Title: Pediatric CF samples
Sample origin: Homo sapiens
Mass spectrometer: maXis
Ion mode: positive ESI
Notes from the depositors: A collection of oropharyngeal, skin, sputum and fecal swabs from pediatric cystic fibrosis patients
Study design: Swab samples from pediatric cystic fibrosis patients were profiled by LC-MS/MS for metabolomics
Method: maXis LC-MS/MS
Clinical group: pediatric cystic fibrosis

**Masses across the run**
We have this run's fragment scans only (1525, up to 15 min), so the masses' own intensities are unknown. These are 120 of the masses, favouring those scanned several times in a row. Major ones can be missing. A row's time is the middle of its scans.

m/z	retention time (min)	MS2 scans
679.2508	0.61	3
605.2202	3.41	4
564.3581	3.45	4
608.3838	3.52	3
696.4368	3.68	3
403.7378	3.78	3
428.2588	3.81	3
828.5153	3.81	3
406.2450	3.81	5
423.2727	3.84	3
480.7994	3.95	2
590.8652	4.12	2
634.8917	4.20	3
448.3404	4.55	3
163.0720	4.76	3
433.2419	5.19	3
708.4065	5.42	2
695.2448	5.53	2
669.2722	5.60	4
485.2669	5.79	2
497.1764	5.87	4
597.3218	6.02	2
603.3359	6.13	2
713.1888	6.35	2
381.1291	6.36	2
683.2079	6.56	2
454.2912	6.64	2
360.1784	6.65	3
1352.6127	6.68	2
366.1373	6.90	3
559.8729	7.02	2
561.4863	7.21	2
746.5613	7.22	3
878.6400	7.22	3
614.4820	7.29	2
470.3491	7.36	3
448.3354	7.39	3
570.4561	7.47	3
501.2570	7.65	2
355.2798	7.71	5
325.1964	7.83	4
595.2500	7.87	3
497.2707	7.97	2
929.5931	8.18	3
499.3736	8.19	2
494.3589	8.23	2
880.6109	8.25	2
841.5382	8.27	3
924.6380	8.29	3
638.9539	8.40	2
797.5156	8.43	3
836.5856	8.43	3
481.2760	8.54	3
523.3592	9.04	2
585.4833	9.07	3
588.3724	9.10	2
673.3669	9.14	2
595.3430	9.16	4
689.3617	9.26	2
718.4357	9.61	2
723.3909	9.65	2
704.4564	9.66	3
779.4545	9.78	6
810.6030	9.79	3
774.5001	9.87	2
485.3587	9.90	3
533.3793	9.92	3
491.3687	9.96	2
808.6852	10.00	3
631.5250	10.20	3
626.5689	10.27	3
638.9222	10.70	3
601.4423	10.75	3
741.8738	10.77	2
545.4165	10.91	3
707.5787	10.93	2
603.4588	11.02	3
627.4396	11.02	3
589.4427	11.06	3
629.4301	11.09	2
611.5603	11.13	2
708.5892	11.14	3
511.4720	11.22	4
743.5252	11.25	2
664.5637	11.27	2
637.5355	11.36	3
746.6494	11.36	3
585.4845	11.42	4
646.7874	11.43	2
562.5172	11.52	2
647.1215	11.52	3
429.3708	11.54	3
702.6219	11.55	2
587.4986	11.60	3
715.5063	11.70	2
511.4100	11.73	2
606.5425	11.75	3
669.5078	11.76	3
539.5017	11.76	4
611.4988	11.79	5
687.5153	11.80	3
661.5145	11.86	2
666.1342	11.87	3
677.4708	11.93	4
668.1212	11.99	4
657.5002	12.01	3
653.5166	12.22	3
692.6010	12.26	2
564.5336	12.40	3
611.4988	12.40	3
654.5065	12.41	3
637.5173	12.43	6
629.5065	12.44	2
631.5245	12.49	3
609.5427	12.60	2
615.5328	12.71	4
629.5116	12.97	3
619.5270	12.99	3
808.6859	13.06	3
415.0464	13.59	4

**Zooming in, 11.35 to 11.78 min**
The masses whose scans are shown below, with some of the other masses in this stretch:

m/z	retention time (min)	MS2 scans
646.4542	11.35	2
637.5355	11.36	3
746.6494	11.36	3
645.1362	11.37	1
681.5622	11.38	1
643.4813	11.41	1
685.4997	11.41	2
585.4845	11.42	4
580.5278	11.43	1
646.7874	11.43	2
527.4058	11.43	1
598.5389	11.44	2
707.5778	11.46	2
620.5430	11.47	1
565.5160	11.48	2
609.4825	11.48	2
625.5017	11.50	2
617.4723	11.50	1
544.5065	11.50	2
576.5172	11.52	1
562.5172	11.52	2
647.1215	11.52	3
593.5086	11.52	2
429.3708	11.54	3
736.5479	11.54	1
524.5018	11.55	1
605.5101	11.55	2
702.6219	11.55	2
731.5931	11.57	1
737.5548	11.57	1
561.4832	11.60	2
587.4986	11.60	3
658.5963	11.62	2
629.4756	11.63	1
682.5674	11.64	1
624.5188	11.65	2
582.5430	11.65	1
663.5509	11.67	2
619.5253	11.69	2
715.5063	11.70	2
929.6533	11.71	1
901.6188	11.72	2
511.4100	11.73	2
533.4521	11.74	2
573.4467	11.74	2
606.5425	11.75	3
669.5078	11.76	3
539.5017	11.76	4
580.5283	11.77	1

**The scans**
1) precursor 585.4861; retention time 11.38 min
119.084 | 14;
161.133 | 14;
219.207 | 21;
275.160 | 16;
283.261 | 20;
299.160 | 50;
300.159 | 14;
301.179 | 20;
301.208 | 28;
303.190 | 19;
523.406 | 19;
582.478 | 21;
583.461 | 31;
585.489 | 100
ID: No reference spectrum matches. No confident formula. Fragments with one fitting formula: 161.133 C12H17+.

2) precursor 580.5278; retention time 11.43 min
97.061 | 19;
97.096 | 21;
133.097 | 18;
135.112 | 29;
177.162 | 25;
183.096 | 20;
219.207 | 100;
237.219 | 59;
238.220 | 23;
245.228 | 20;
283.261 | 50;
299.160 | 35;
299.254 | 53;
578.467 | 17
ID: Best ion formula, uncertain: C36H70NO4+. Much of the strong signal is not assigned to this ion.

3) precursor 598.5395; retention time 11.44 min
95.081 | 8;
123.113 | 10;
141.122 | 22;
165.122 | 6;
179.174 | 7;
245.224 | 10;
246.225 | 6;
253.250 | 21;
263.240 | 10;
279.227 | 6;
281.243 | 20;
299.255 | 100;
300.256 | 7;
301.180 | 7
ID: Best ion formula, uncertain: C36H72NO5+. A better scan would help confirm this.

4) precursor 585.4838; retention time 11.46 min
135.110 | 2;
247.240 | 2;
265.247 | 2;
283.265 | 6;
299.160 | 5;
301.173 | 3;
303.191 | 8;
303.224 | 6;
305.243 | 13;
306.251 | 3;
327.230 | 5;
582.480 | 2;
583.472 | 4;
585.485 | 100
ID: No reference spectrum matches. No confident formula.

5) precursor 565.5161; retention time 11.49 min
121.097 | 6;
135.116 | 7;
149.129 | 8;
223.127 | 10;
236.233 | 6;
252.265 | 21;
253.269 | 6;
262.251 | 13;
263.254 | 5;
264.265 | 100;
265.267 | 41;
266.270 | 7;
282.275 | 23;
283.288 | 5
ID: Composition C36H69O4+; not identified further. A better scan would help confirm this. Much of the strong signal is not assigned to this ion.

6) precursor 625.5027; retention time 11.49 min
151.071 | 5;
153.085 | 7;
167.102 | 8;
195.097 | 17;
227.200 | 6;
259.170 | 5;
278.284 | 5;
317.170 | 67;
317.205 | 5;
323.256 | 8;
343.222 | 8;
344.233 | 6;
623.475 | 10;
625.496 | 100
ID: Best ion formula, uncertain: C35H70NaO7+. This ion alone may not settle the call. (p = 0.72)

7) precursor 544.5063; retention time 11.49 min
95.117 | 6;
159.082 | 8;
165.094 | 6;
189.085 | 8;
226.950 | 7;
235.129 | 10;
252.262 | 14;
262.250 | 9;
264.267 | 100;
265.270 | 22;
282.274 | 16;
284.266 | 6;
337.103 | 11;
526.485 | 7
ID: Cer 18:1;O2/18:2, C36H67NO3, [M+H-H2O]+; ceramide by its class-specific fragments.

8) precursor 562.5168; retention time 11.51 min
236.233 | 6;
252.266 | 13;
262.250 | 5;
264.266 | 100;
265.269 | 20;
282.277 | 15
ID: Appears at about the same time as scan 7, and the two masses fit one molecule, C36H67NO3, as [M+H-H2O]+ there and [M+H]+ here. So this ion is probably C36H68NO3+.

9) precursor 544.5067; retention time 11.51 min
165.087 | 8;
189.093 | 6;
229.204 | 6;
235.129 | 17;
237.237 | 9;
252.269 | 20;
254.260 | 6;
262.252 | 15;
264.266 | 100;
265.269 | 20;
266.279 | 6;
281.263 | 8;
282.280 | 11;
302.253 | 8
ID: Best ion formula, uncertain: C36H66NO2+. Much of the strong signal is not assigned to this ion.

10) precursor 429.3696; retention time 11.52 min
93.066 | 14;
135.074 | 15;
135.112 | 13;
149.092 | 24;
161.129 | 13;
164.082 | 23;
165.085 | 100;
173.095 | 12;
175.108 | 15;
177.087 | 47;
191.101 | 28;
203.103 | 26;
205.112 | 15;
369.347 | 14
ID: Composition C29H49O2+; not identified further. A better scan would help confirm this. Much of the strong signal is not assigned to this ion.

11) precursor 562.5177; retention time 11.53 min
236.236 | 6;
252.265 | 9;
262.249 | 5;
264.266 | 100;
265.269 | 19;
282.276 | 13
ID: Comes out with scan 7, and together they fit one molecule, C36H67NO3, as [M+H-H2O]+ there and [M+H]+ here. Fragments are those of a ceramide. Mass fits Cer 18:1;O2/18:2, C36H67NO3, as [M+H]+.

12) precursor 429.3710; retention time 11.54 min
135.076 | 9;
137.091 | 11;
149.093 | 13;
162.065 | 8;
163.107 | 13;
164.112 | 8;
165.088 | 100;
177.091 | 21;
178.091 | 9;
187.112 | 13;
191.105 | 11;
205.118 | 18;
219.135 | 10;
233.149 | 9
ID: Assigned ions: 191.105 C12H15O2+, 187.112 C13H15O+, 177.091 C11H13O2+. Composition C29H49O2+; not identified further. Much of the strong signal is not assigned to this ion.

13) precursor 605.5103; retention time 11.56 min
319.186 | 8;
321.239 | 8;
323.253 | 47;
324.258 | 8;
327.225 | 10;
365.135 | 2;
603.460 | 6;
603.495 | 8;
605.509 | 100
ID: Best ion formula, uncertain: C36H70NaO5+. This ion alone may not settle the call.

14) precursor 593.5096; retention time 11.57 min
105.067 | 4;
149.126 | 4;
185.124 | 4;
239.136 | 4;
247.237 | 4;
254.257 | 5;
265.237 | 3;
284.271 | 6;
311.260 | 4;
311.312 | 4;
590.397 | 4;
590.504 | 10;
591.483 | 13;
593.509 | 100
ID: Best ion formula, uncertain: C35H70NaO5+. This ion alone may not settle the call.

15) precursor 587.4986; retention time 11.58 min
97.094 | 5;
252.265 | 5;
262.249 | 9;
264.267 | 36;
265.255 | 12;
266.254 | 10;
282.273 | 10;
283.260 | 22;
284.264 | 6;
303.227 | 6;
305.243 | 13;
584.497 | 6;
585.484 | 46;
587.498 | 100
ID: Composition C36H68NaO4+; not identified further. A better scan would help confirm this.

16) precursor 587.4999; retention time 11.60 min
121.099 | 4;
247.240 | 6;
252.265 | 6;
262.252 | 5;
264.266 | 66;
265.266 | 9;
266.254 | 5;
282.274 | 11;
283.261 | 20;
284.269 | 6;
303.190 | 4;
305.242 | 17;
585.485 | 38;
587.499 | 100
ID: Best ion formula, uncertain: C36H68NaO4+. A better scan would help confirm this.

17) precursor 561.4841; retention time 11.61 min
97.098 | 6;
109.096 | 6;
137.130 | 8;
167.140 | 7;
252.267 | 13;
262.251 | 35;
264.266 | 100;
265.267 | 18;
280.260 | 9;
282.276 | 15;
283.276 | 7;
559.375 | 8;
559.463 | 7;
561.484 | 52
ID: Best ion formula, uncertain: C31H65N2O6+. This ion alone may not settle the call.

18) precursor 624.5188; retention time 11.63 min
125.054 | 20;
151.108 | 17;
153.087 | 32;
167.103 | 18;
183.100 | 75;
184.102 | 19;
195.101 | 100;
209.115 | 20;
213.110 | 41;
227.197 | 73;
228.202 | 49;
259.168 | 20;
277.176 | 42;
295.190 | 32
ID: Best ion formula, uncertain: C37H70NO6+. A better scan would help confirm this. Much of the strong signal is not assigned to this ion.

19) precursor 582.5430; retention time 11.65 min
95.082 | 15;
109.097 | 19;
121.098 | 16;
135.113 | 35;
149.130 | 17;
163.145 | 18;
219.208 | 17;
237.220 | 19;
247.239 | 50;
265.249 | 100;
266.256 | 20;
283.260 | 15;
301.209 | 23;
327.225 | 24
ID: Composition C36H72NO4+; not identified further. Much of the strong signal is not assigned to this ion.

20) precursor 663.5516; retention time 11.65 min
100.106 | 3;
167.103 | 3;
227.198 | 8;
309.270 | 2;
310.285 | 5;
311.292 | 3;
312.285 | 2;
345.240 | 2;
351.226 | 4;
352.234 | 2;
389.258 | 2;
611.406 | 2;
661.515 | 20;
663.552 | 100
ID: Best ion formula, uncertain: C41H75O6+. A better scan would help confirm this.

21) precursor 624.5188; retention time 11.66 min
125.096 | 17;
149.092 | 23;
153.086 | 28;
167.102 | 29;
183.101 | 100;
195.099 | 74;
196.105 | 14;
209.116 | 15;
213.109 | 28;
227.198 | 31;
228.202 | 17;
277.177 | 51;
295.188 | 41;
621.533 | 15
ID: Best ion formula, uncertain: C37H70NO6+. A better scan would help confirm this. Much of the strong signal is not assigned to this ion.

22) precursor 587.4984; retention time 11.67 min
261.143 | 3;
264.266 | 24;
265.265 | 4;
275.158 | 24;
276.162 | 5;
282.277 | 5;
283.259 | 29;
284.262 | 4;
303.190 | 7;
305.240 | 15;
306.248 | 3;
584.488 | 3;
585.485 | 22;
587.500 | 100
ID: Composition C36H68NaO4+; not identified further. A better scan would help confirm this.

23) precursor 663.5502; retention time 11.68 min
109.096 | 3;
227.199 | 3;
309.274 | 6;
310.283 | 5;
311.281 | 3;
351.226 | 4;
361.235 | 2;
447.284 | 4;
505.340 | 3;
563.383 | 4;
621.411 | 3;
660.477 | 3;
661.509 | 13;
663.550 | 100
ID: Best ion formula, uncertain: C41H75O6+. A better scan would help confirm this.

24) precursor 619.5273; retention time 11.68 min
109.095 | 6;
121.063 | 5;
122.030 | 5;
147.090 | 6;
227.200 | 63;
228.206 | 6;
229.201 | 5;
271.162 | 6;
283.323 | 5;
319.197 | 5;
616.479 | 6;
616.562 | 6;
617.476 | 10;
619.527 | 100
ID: Best ion formula, uncertain: C39H71O5+.

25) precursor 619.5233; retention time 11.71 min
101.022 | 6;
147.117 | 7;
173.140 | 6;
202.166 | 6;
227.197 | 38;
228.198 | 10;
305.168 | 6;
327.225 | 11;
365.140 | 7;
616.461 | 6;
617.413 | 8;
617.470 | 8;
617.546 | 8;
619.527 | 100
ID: Best ion formula, uncertain: C37H72NaO5+. This ion alone may not settle the call.

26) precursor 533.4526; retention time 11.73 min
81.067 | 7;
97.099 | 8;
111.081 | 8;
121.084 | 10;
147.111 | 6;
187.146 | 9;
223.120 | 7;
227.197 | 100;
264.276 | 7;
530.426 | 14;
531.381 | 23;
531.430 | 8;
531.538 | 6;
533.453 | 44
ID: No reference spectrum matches. No confident formula. Fragments with one fitting formula: 111.081 C7H11O+.

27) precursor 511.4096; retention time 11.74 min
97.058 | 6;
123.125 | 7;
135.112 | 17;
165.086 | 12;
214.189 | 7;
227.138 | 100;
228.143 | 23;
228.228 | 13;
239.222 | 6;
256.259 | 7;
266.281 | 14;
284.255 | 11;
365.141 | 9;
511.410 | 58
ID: Fragments: 227.138 C11H19N2O3+, 135.112 C5H15N2O2+. Best ion formula, uncertain: C29H55N2O5+. (p = 0.57)

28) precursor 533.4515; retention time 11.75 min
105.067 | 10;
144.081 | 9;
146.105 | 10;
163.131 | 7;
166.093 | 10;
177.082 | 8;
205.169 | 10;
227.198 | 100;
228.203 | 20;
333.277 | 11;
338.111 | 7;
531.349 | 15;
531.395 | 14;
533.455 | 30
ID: Best ion formula, uncertain: C32H62NaO4+. This ion alone may not settle the call. Much of the strong signal is not assigned to this ion.

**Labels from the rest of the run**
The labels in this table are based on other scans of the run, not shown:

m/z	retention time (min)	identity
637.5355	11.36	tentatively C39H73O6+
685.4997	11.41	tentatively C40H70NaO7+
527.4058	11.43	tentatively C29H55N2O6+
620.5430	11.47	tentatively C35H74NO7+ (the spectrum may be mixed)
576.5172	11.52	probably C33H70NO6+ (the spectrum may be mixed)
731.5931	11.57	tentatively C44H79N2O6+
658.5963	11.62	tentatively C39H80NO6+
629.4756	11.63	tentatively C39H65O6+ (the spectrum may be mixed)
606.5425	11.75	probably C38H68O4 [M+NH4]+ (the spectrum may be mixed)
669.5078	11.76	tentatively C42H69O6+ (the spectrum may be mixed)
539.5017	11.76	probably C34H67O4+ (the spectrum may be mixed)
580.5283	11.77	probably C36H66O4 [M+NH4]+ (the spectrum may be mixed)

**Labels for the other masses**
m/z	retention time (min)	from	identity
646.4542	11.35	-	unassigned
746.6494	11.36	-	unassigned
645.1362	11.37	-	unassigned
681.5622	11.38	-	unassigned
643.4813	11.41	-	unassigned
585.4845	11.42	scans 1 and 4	unassigned
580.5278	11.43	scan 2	tentatively C36H70NO4+ (the spectrum may be mixed)
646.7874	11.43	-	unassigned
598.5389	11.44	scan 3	tentatively C36H72NO5+
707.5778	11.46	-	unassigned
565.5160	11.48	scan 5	probably C36H69O4+ (the spectrum may be mixed)
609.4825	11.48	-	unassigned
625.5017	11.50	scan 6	tentatively C35H70NaO7+
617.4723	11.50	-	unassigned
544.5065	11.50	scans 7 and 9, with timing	probably [M+H-H2O]+ of the molecule that gives 562.5172 (Cer 18:1;O2/18:2)
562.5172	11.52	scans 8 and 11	Cer 18:1;O2/18:2, C36H67NO3 [M+H]+
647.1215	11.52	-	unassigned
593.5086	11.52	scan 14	tentatively C35H70NaO5+
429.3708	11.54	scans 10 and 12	probably C29H49O2+ (the spectrum may be mixed)
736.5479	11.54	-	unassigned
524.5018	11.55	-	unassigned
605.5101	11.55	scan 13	tentatively C36H70NaO5+
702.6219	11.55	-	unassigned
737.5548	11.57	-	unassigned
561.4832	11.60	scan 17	tentatively C31H65N2O6+
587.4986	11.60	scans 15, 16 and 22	probably C36H68NaO4+
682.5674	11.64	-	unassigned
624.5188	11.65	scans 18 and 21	tentatively C37H70NO6+ (the spectrum may be mixed)
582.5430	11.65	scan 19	probably C36H72NO4+ (the spectrum may be mixed)
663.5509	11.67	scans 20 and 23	tentatively C41H75O6+
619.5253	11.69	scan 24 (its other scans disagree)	tentatively C39H71O5+
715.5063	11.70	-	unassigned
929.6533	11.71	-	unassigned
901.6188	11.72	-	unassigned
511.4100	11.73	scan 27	tentatively C29H55N2O5+
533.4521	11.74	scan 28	tentatively C32H62NaO4+ (the spectrum may be mixed)
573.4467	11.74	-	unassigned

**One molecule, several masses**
- At 11.52 min, 2 masses probably come from one molecule, Cer 18:1;O2/18:2 (C36H67NO3): 562.5172 [M+H]+ and 544.5065 [M+H-H2O]+.